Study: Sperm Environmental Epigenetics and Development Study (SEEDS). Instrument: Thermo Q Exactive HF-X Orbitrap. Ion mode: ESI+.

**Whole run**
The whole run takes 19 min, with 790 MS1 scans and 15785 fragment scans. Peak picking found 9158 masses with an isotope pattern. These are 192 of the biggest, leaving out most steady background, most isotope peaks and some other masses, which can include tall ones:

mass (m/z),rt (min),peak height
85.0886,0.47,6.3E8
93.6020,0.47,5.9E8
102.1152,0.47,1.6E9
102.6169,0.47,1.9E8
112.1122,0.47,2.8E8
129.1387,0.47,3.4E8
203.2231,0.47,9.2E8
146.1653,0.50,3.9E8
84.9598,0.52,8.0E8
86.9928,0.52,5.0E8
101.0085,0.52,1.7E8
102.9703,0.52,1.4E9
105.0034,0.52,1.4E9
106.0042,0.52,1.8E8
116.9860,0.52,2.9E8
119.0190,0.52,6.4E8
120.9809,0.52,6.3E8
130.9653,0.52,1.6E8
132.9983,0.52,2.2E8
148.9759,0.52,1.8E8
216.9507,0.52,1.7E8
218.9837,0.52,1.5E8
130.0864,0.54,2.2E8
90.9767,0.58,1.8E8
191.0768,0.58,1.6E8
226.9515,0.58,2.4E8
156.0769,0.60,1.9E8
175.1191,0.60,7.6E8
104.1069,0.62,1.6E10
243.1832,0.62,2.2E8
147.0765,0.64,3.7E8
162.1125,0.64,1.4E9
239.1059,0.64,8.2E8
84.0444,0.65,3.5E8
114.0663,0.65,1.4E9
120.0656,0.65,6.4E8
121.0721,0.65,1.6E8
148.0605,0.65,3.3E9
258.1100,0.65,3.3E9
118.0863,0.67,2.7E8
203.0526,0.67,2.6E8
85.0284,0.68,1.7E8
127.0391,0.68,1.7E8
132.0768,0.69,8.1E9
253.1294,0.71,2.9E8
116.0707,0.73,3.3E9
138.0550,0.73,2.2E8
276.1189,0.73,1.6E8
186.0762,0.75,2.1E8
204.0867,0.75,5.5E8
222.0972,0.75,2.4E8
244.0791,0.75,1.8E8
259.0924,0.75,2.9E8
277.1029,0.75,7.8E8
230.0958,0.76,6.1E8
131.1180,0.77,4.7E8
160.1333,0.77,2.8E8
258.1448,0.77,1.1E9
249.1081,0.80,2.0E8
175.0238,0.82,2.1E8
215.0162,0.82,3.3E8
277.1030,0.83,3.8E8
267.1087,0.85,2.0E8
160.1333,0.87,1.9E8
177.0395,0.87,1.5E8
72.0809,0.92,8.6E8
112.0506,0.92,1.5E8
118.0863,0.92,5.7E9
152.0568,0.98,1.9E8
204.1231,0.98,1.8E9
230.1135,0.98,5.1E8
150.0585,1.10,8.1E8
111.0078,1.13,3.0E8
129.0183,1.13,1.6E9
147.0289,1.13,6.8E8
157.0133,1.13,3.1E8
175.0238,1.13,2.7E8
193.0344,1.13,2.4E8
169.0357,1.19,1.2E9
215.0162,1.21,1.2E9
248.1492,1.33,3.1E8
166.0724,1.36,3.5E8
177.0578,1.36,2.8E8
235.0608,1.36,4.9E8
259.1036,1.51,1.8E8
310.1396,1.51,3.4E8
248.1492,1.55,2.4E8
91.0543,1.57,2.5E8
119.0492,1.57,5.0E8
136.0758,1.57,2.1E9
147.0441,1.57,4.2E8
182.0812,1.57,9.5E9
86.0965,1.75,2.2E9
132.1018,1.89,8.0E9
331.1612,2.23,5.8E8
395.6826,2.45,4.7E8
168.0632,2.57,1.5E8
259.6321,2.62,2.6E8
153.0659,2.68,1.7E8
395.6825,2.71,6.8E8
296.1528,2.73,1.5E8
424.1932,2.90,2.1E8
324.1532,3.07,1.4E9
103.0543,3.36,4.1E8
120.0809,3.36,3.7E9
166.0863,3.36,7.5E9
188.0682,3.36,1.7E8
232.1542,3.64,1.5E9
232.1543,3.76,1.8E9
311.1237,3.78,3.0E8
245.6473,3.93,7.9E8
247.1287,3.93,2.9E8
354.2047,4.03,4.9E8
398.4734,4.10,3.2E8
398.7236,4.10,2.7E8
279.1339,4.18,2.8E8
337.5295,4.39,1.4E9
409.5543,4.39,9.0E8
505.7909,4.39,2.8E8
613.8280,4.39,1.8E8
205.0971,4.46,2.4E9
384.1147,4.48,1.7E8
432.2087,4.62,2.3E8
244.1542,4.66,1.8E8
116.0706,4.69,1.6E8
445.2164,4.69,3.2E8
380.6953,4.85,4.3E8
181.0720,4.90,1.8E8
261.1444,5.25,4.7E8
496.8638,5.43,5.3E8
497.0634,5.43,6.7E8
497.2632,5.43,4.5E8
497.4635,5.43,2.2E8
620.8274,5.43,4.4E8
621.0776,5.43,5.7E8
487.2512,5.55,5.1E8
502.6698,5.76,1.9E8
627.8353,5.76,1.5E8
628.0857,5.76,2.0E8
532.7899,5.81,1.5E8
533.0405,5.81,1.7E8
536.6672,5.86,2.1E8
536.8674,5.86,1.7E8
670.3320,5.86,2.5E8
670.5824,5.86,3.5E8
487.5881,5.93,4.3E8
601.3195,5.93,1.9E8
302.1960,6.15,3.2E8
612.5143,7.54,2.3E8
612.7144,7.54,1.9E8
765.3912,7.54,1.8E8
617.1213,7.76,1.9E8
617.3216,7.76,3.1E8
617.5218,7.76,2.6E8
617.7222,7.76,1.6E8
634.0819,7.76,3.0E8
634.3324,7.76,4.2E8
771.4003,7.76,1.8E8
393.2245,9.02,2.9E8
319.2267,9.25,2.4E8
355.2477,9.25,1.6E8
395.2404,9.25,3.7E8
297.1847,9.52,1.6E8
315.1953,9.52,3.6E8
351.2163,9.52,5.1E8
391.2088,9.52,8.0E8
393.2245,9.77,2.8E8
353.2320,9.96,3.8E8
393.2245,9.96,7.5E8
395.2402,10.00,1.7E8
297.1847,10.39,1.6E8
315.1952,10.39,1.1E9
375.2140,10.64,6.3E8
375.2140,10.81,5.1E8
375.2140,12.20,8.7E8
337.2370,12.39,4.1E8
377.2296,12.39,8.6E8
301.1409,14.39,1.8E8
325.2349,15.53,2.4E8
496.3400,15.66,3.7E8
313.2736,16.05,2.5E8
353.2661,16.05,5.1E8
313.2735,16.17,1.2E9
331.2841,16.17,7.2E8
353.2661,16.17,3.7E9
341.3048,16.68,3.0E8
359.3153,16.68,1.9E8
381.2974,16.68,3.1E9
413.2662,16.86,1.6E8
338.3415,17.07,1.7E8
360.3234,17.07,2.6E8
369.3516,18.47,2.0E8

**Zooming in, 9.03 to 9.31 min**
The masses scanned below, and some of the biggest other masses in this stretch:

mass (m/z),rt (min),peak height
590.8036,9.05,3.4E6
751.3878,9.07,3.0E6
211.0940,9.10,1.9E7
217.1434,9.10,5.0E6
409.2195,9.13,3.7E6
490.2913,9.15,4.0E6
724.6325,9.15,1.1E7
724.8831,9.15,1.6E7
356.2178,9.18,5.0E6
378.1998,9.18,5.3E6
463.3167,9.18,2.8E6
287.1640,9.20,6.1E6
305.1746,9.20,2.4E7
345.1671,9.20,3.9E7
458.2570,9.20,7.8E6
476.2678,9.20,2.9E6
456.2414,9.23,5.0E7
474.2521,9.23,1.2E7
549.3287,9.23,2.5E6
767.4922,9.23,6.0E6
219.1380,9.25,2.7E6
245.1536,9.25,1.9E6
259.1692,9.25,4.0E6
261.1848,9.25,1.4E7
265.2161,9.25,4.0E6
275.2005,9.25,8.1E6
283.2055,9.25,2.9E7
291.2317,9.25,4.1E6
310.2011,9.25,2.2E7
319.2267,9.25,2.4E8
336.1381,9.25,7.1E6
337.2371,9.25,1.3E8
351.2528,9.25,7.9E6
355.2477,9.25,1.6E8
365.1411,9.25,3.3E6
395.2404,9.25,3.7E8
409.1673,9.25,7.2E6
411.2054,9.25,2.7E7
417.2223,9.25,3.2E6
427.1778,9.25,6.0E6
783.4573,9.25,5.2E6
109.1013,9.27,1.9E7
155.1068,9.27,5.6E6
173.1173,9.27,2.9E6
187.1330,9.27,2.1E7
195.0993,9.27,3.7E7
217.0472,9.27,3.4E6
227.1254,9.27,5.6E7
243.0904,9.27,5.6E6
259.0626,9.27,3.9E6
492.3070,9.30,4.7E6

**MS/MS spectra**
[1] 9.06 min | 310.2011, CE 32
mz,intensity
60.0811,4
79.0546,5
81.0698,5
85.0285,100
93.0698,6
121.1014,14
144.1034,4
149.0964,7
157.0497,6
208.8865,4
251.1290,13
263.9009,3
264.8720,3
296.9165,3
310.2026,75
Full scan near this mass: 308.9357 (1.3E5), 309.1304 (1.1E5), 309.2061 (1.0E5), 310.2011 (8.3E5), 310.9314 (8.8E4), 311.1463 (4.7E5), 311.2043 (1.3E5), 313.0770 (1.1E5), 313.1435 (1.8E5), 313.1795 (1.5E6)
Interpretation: Fragments are those of a acylcarnitine. Mass fits CAR 10:3, C17H27NO4, as [M+H]+.
Peaks:
  60.0811 C3H10N+
  79.0546 C6H7+
  81.0698 C6H9+
  85.0285 C4H5O2+
  93.0698 C7H9+
  121.1014 C9H13+
  149.0964 C10H13O+
  157.0497 C7H9O4+
  251.1290 C14H19O4+ (loss of C3H9N)
  310.2026 precursor

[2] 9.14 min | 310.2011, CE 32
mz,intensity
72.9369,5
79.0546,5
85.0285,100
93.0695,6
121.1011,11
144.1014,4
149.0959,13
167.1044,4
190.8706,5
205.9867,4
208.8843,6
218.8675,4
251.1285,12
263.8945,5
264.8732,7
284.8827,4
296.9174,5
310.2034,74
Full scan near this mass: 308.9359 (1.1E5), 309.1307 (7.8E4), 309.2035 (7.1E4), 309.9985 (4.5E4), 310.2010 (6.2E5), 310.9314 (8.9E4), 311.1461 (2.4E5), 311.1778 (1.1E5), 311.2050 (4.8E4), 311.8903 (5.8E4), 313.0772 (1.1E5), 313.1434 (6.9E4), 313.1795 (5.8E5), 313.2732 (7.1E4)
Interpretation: acylcarnitine; CAR 10:3; C17H27NO4; [M+H]+. Double-bond position and branching are not determined.
Peaks:
  79.0546 C6H7+
  85.0285 C4H5O2+
  93.0695 C7H9+
  121.1011 C9H13+
  149.0959 C10H13O+
  251.1285 C14H19O4+ (loss of C3H9N)
  310.2034 precursor

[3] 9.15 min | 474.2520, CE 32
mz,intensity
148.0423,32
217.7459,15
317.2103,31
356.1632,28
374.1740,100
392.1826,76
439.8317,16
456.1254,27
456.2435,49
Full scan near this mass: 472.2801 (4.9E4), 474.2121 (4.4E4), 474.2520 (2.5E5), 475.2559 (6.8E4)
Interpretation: Composition C23H40NO7S+; not identified further. This scan alone may not settle the call.

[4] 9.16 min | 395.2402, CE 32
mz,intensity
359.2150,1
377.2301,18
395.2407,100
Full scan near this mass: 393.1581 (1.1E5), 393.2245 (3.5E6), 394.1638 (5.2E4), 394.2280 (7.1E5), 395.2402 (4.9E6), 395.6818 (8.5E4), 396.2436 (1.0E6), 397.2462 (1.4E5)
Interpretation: Ion C20H36NaO6+, likely [M+Na]+ of C20H36O6; structure open. Confidence 0.88.
Peaks:
  377.2301 C20H34NaO5+ (loss of H2O)
  395.2407 precursor

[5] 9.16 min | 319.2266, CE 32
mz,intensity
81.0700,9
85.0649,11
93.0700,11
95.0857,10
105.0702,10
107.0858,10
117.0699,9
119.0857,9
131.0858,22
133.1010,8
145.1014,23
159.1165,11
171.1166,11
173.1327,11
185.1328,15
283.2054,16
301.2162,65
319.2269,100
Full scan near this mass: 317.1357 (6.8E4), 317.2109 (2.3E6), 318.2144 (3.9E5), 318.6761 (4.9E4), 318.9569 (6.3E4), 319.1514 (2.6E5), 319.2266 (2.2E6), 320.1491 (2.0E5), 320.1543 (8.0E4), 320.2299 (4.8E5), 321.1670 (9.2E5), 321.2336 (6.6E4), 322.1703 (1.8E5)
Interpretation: Composition C20H31O3+; not identified further. Confidence 1.00.
Peaks:
  81.0700 C6H9+
  85.0649 C5H9O+
  93.0700 C7H9+
  95.0857 C7H11+
  105.0702 C8H9+
  107.0858 C8H11+
  117.0699 C9H9+
  119.0857 C9H11+
  131.0858 C10H11+
  133.1010 C10H13+
  145.1014 C11H13+
  159.1165 C12H15+
  171.1166 C13H15+
  173.1327 C13H17+
  185.1328 C14H17+
  283.2054 C20H27O+ (loss of 2 H2O)
  301.2162 C20H29O2+ (loss of H2O)
  319.2269 precursor

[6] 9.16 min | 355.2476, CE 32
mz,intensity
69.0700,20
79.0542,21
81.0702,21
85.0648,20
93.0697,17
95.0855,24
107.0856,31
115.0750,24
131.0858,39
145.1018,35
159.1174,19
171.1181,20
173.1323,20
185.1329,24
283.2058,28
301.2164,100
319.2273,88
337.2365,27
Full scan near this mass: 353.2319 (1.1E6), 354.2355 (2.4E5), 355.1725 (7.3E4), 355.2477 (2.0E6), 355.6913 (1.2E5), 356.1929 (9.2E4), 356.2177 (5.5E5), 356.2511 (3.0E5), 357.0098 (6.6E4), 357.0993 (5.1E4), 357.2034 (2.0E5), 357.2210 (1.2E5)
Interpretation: Losses from the precursor: H2O to 337.2365, 2 H2O to 319.2273, 3 H2O to 301.2164. Fragments with one fitting formula: 159.1174 C12H15+, 145.1018 C11H13+, 131.0858 C10H11+, 115.0750 C6H11O2+, 107.0856 C8H11+, 95.0855 C7H11+, 93.0697 C7H9+, 85.0648 C5H9O+, 81.0702 C6H9+, 79.0542 C6H7+, 69.0700 C5H9+. No confident formula. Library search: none.

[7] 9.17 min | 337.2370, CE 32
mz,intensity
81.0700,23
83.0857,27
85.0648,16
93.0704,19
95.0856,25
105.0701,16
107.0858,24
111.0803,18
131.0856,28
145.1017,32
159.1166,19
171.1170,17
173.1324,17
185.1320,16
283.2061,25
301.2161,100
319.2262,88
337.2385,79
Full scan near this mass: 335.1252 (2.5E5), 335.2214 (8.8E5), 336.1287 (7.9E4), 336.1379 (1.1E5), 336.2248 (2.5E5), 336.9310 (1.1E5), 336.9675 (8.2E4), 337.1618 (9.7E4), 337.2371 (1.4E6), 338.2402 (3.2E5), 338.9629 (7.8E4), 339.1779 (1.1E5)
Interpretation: Composition C20H33O4+; not identified further. Confidence 1.00.
Peaks:
  81.0700 C6H9+
  83.0857 C6H11+
  85.0648 C5H9O+
  93.0704 C7H9+
  95.0856 C7H11+
  105.0701 C8H9+
  107.0858 C8H11+
  111.0803 C7H11O+
  131.0856 C10H11+
  145.1017 C11H13+
  159.1166 C12H15+
  171.1170 C13H15+
  173.1324 C13H17+
  185.1320 C14H17+
  283.2061 C20H27O+ (loss of 3 H2O)
  301.2161 C20H29O2+ (loss of 2 H2O)
  319.2262 C20H31O3+ (loss of H2O)
  337.2385 precursor

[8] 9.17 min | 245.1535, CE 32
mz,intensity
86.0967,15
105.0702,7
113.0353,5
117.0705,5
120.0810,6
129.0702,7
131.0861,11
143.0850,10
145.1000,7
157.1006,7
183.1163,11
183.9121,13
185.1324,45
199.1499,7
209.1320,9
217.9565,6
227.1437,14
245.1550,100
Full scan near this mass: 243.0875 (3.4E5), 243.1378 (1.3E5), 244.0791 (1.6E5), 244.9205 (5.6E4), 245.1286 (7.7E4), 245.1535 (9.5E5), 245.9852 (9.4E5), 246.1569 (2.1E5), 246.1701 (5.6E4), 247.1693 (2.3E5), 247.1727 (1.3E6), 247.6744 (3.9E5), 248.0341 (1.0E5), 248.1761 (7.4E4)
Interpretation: Losses from the precursor: H2O to 227.1437, 2 H2O to 209.1320, C2H4O2 to 185.1324. Fragments with one fitting formula: 131.0861 C10H11+, 129.0702 C10H9+, 117.0705 C9H9+, 105.0702 C8H9+, 86.0967 C5H12N+. Possible markers: 86.0967 (leucine or isoleucine immonium). No confident formula. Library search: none.

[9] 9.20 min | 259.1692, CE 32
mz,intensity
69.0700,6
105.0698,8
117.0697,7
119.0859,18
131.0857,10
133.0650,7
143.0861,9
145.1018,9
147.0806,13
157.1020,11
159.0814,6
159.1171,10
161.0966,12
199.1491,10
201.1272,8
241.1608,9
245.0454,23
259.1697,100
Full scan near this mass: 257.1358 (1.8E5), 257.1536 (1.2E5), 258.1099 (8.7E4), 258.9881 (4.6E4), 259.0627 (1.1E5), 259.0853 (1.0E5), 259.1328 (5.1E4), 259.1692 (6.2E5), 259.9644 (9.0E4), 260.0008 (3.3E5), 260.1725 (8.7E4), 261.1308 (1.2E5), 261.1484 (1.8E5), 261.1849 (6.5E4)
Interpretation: Composition C17H23O2+; not identified further. Confidence 1.00.
Peaks:
  69.0700 C5H9+
  105.0698 C8H9+
  117.0697 C9H9+
  119.0859 C9H11+
  131.0857 C10H11+
  133.0650 C9H9O+
  143.0861 C11H11+
  145.1018 C11H13+
  147.0806 C10H11O+
  157.1020 C12H13+
  159.0814 C11H11O+
  159.1171 C12H15+
  161.0966 C11H13O+ (loss of C6H10O)
  199.1491 C15H19+ (loss of C2H4O2)
  201.1272 C14H17O+ (loss of C3H6O)
  259.1697 precursor

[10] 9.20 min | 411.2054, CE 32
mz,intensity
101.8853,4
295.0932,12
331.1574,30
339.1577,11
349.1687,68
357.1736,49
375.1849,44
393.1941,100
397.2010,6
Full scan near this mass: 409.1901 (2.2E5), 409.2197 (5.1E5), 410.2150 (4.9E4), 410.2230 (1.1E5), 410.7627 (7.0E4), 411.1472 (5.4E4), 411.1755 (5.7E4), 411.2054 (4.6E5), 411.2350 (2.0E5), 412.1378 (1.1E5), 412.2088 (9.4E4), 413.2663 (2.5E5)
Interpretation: Losses from the precursor: H2O to 393.1941, 2 H2O to 375.1849, 3 H2O to 357.1736. Formula candidates: C18H35O8S+ 0.09. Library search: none. The spectrum may be mixed.

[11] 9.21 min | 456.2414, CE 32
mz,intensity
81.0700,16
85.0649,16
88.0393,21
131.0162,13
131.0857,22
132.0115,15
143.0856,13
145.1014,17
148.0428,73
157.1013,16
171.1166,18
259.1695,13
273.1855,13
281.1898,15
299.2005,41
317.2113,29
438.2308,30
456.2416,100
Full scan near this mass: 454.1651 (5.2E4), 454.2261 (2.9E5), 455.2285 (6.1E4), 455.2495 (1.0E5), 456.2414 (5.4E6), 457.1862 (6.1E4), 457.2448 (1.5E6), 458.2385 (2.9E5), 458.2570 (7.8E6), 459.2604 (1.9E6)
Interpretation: Composition C23H38NO6S+; not identified further. Confidence 0.99.
Peaks:
  81.0700 C6H9+
  85.0649 C5H9O+
  88.0393 C3H6NO2+
  131.0162 C5H7O2S+
  131.0857 C10H11+
  132.0115 C4H6NO2S+
  143.0856 C11H11+
  145.1014 C11H13+
  148.0428 C5H10NO2S+
  157.1013 C12H13+
  171.1166 C13H15+
  259.1695 C17H23O2+
  273.1855 C18H25O2+
  281.1898 C20H25O+
  299.2005 C20H27O2+
  317.2113 C20H29O3+
  438.2308 C23H36NO5S+ (loss of H2O)
  456.2416 precursor

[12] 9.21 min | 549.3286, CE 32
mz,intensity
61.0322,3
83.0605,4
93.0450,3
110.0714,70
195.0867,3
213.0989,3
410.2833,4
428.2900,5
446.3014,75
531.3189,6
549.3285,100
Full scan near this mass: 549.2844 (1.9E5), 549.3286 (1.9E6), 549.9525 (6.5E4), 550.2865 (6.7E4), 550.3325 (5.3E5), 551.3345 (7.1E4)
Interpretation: Formula candidates: C28H45N4O7+ 0.64. Top candidate: [M+H]+ of C28H44N4O7. Under C28H45N4O7+: peaks explained: 531.3189 C28H43N4O6+, 446.3014 C25H40N3O4+, 428.2900 C25H38N3O3+, 213.0989 C8H13N4O3+, 110.0714 C5H8N3+, 93.0450 C5H5N2+, 83.0605 C4H7N2+. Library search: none.

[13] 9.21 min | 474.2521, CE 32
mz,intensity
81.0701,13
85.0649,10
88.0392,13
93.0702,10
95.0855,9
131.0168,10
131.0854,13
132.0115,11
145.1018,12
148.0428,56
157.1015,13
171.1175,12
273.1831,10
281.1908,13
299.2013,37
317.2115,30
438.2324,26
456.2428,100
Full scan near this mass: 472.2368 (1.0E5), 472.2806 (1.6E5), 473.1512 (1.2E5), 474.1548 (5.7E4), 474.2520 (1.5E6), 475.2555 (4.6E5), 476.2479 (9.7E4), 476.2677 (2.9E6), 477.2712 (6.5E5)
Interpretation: Ion C23H40NO7S+, likely [M+H]+ of C23H39NO7S; structure open. Confidence 0.80.
Peaks:
  81.0701 C6H9+
  85.0649 C5H9O+
  88.0392 C3H6NO2+
  93.0702 C7H9+
  95.0855 C7H11+
  131.0168 C5H7O2S+
  131.0854 C10H11+
  132.0115 C4H6NO2S+
  145.1018 C11H13+
  148.0428 C5H10NO2S+
  157.1015 C12H13+
  171.1175 C13H15+
  281.1908 C20H25O+
  299.2013 C20H27O2+
  317.2115 C20H29O3+
  438.2324 C23H36NO5S+ (loss of 2 H2O)
  456.2428 C23H38NO6S+ (loss of H2O)

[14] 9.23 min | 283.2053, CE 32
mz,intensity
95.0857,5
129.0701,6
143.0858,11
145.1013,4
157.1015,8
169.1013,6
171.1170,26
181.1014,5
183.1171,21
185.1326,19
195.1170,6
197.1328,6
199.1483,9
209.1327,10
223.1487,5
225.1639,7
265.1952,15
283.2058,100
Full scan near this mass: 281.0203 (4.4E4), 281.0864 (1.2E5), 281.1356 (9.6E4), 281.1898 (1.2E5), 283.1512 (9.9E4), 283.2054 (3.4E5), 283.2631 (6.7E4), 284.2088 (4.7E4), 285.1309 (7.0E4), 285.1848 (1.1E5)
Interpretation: Elutes with scan 5, which has this ion among its fragments, so it may be a piece broken off in the ion source. From this scan alone: Composition C20H27O+; not identified further. Confidence 1.00.
Peaks:
  95.0857 C7H11+
  129.0701 C10H9+
  143.0858 C11H11+
  145.1013 C11H13+
  157.1015 C12H13+
  169.1013 C13H13+
  171.1170 C13H15+
  181.1014 C14H13+
  183.1171 C14H15+
  185.1326 C14H17+ (loss of C6H10O)
  195.1170 C15H15+ (loss of C5H12O)
  197.1328 C15H17+ (loss of C5H10O)
  199.1483 C15H19+ (loss of C5H8O)
  209.1327 C16H17+ (loss of C4H10O)
  223.1487 C17H19+ (loss of C3H8O)
  225.1639 C17H21+ (loss of C3H6O)
  265.1952 C20H25+ (loss of H2O)
  283.2058 precursor

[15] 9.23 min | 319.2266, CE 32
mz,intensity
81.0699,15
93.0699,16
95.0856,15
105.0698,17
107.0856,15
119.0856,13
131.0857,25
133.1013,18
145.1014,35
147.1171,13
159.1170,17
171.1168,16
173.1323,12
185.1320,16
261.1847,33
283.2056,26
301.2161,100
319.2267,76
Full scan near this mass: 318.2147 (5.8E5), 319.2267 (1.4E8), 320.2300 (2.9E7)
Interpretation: Appears at about the same time as scan 7, which has this ion among its fragments, so it may be a piece formed before the scan. Without that clue: Composition C20H31O3+; not identified further. Confidence 1.00.
Peaks:
  81.0699 C6H9+
  93.0699 C7H9+
  95.0856 C7H11+
  105.0698 C8H9+
  107.0856 C8H11+
  119.0856 C9H11+
  131.0857 C10H11+
  133.1013 C10H13+
  145.1014 C11H13+
  147.1171 C11H15+
  159.1170 C12H15+
  171.1168 C13H15+
  173.1323 C13H17+
  185.1320 C14H17+
  261.1847 C17H25O2+ (loss of C3H6O)
  283.2056 C20H27O+ (loss of 2 H2O)
  301.2161 C20H29O2+ (loss of H2O)
  319.2267 precursor

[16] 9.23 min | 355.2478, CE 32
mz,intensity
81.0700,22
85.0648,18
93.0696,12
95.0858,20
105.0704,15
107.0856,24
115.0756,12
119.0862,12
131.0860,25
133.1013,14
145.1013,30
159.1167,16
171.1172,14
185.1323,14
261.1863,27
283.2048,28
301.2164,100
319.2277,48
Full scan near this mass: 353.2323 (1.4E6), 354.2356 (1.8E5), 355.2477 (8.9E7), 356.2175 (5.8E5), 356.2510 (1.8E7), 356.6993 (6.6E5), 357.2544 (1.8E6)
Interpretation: Composition C20H35O5+; not identified further. Confidence 1.00.
Structure candidates for C20H34O5 [M+H]+, most likely first:
  6% CC1CCC2(CO)C(C(=O)O)=CCCC2C1(C)CCC(CO)CCO
  5% dinoprost, CCCCCC(O)C=CC1C(O)CC(O)C1CC=CCCCC(=O)O
  89% something else
Peaks:
  81.0700 C6H9+
  85.0648 C5H9O+
  93.0696 C7H9+
  95.0858 C7H11+
  105.0704 C8H9+
  107.0856 C8H11+
  115.0756 C6H11O2+
  119.0862 C9H11+
  131.0860 C10H11+
  133.1013 C10H13+
  145.1013 C11H13+
  159.1167 C12H15+
  171.1172 C13H15+
  185.1323 C14H17+
  301.2164 C20H29O2+ (loss of 3 H2O)
  319.2277 C20H31O3+ (loss of 2 H2O)

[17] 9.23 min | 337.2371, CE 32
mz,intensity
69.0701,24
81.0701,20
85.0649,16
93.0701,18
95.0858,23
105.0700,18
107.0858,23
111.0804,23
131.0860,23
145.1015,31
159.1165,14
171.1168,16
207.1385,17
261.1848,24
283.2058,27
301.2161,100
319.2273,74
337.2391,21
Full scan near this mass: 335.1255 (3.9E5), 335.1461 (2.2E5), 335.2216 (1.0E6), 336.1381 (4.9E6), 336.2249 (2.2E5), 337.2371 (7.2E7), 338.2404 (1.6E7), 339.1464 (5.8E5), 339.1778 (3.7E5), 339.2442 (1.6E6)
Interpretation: Appears at about the same time as scan 16, and the two masses fit one molecule, C20H34O5, as [M+H]+ there and [M+H-H2O]+ here. That would make the ion C20H33O4+.
Peaks:
  69.0701 C5H9+
  81.0701 C6H9+
  85.0649 C5H9O+
  93.0701 C7H9+
  95.0858 C7H11+
  105.0700 C8H9+
  107.0858 C8H11+
  111.0804 C7H11O+
  131.0860 C10H11+
  145.1015 C11H13+
  159.1165 C12H15+
  171.1168 C13H15+
  207.1385 C13H19O2+
  261.1848 C17H25O2+ (loss of C3H8O2)
  283.2058 C20H27O+ (loss of 3 H2O)
  301.2161 C20H29O2+ (loss of 2 H2O)
  319.2273 C20H31O3+ (loss of H2O)
  337.2391 precursor

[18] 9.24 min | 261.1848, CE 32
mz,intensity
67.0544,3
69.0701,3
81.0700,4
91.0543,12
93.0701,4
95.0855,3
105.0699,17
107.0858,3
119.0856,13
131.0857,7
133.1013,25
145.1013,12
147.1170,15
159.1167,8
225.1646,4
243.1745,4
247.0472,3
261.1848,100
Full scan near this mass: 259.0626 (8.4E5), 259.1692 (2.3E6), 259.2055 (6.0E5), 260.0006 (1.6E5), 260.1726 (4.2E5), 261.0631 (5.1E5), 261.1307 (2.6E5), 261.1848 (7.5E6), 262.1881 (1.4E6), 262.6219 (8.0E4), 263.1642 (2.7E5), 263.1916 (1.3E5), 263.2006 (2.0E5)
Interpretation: Composition C17H25O2+; not identified further. Confidence 1.00.
Peaks:
  67.0544 C5H7+
  69.0701 C5H9+
  81.0700 C6H9+
  91.0543 C7H7+
  93.0701 C7H9+
  95.0855 C7H11+
  105.0699 C8H9+
  107.0858 C8H11+
  119.0856 C9H11+
  131.0857 C10H11+
  133.1013 C10H13+
  145.1013 C11H13+
  147.1170 C11H15+
  159.1167 C12H15+
  225.1646 C17H21+ (loss of 2 H2O)
  243.1745 C17H23O+ (loss of H2O)
  261.1848 precursor

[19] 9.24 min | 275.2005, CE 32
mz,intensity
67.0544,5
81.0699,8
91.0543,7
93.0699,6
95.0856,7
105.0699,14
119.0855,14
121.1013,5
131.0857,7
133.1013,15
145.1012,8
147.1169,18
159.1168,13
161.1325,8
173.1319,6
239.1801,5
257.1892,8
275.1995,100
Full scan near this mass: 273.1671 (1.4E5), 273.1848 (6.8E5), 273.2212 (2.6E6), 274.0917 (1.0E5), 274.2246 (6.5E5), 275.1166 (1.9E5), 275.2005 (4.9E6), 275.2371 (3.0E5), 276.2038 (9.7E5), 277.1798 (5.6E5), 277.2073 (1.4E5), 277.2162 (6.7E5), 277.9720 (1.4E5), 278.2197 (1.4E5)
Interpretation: Composition C18H27O2+; not identified further. Confidence 1.00.
Peaks:
  67.0544 C5H7+
  81.0699 C6H9+
  91.0543 C7H7+
  93.0699 C7H9+
  95.0856 C7H11+
  105.0699 C8H9+
  119.0855 C9H11+
  121.1013 C9H13+
  131.0857 C10H11+
  133.1013 C10H13+
  145.1012 C11H13+
  147.1169 C11H15+
  159.1168 C12H15+
  161.1325 C12H17+
  173.1319 C13H17+
  239.1801 C18H23+ (loss of 2 H2O)
  257.1892 C18H25O+ (loss of H2O)
  275.1995 precursor

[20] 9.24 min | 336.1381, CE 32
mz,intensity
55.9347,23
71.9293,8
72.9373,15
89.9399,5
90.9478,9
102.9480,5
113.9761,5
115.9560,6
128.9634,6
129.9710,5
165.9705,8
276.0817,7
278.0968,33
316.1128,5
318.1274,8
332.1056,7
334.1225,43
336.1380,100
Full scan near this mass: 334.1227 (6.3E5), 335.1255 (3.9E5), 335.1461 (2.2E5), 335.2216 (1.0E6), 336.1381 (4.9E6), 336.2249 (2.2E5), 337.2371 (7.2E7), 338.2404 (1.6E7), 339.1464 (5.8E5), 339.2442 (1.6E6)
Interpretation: Probably not a sample metabolite as such: iron adduct ion, FeC17H28O3+. Confidence 0.90.

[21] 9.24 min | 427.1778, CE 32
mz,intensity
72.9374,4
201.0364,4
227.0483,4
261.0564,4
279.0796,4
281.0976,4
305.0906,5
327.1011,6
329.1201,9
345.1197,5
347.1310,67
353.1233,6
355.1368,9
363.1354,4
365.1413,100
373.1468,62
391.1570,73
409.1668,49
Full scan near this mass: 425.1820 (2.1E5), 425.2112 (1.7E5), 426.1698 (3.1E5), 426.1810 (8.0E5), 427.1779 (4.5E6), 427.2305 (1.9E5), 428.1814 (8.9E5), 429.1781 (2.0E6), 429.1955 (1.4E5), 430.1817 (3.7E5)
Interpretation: Losses from the precursor: H2O to 409.1668, 2 H2O to 391.1570, 3 H2O to 373.1468. No confident formula. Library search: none.

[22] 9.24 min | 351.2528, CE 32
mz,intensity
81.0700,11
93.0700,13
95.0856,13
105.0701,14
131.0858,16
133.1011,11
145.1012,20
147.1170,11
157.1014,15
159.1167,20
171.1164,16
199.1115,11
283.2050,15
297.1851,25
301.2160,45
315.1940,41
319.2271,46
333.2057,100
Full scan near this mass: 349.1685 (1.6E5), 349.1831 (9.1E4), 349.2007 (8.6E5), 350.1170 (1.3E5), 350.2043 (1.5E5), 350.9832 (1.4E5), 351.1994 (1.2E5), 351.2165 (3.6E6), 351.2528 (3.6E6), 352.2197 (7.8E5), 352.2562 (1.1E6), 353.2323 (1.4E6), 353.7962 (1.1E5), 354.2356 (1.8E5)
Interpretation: Best ion formula, uncertain: C21H35O4+. Confidence 0.77. The spectrum may be mixed.
Peaks:
  81.0700 C6H9+
  93.0700 C7H9+
  95.0856 C7H11+
  105.0701 C8H9+
  131.0858 C10H11+
  133.1011 C10H13+
  145.1012 C11H13+
  147.1170 C11H15+
  157.1014 C12H13+
  159.1167 C12H15+
  171.1164 C13H15+
  283.2050 C20H27O+
  301.2160 C20H29O2+
  319.2271 C20H31O3+ (loss of CH4O)

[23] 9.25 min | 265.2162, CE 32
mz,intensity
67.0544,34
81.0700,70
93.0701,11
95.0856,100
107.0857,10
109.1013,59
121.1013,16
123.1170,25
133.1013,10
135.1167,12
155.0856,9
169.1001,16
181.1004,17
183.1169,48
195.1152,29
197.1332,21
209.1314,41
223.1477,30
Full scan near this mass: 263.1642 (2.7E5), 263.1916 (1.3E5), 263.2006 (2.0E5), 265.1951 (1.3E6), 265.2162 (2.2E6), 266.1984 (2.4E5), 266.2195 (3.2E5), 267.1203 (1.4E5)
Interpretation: Composition C17H29O2+; not identified further. Confidence 1.00.
Peaks:
  67.0544 C5H7+
  81.0700 C6H9+
  93.0701 C7H9+
  95.0856 C7H11+
  107.0857 C8H11+
  109.1013 C8H13+
  121.1013 C9H13+
  123.1170 C9H15+
  133.1013 C10H13+
  135.1167 C10H15+

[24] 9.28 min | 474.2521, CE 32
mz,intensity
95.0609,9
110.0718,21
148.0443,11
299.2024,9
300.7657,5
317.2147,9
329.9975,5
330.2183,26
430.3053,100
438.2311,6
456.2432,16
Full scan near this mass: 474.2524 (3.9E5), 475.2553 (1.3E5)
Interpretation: Composition C23H40NO7S+; not identified further. This scan alone may not settle the call.

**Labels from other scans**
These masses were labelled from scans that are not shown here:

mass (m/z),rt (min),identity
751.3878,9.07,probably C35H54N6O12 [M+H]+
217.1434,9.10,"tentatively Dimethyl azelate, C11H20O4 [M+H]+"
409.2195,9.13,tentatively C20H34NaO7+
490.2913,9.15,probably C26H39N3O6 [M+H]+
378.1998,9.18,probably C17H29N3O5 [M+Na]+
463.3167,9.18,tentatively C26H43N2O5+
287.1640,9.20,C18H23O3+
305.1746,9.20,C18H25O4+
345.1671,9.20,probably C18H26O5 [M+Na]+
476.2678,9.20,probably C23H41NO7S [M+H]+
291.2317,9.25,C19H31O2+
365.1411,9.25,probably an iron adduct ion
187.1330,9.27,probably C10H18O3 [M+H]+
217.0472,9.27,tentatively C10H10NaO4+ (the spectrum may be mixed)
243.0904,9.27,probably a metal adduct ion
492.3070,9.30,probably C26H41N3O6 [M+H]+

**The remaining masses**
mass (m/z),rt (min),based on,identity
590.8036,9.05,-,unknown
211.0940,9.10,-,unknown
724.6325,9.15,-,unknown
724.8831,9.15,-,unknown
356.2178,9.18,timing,probably [M+H]+ of the molecule that gives 378.1998 (C17H29N3O5)
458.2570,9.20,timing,probably [M+H-H2O]+ of the molecule that gives 476.2678 (C23H41NO7S)
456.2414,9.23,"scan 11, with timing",probably [M+H-H2O]+ of the molecule that gives 474.2521 (C23H39NO7S)
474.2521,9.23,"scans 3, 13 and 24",probably C23H39NO7S [M+H]+
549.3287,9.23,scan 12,unknown
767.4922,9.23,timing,probably [2M+Na]+ of the molecule that gives 395.2404 (C20H36O6)
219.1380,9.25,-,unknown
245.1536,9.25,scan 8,unknown
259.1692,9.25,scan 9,C17H23O2+
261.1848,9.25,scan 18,C17H25O2+
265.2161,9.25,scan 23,C17H29O2+
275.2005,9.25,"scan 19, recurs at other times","C18H27O2+ (perhaps background, or a peak's tail)"
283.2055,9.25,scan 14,C20H27O+
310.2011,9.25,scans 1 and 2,"CAR 10:3, C17H27NO4 [M+H]+"
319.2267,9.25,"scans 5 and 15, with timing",probably [M+H-2H2O]+ of the molecule that gives 355.2477 (C20H34O5)
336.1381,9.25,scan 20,probably an iron adduct ion
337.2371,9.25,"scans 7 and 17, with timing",probably [M+H-H2O]+ of the molecule that gives 355.2477 (C20H34O5)
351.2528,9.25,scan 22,tentatively C21H35O4+ (the spectrum may be mixed)
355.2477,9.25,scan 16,"C20H35O5+, which with 337.2371 and 319.2267 fits [M+H]+ of C20H34O5"
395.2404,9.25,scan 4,probably C20H36O6 [M+Na]+
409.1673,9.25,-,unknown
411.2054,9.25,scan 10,unknown
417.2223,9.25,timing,probably [M+2Na-H]+ of the molecule that gives 395.2404 (C20H36O6)
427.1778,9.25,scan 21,unknown
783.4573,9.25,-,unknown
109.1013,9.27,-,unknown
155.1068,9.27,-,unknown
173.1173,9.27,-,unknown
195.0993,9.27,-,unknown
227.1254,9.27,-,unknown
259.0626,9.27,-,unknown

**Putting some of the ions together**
- At 9.18 min, 2 masses probably come from one molecule, C17H29N3O5: 378.1998 [M+Na]+ and 356.2178 [M+H]+.
- At 9.20 min, 2 masses probably come from one molecule, C23H41NO7S: 476.2678 [M+H]+ and 458.2570 [M+H-H2O]+.
- At 9.23 min, 2 masses probably come from one molecule, C23H39NO7S: 474.2521 [M+H]+ and 456.2414 [M+H-H2O]+.
- At 9.25 min, 3 masses probably come from one molecule, C20H36O6: 395.2404 [M+Na]+, 417.2223 [M+2Na-H]+ and 767.4922 [2M+Na]+.
- At 9.25 min, 3 masses probably come from one molecule, C20H34O5: 355.2477 [M+H]+, 337.2371 [M+H-H2O]+ and 319.2267 [M+H-2H2O]+.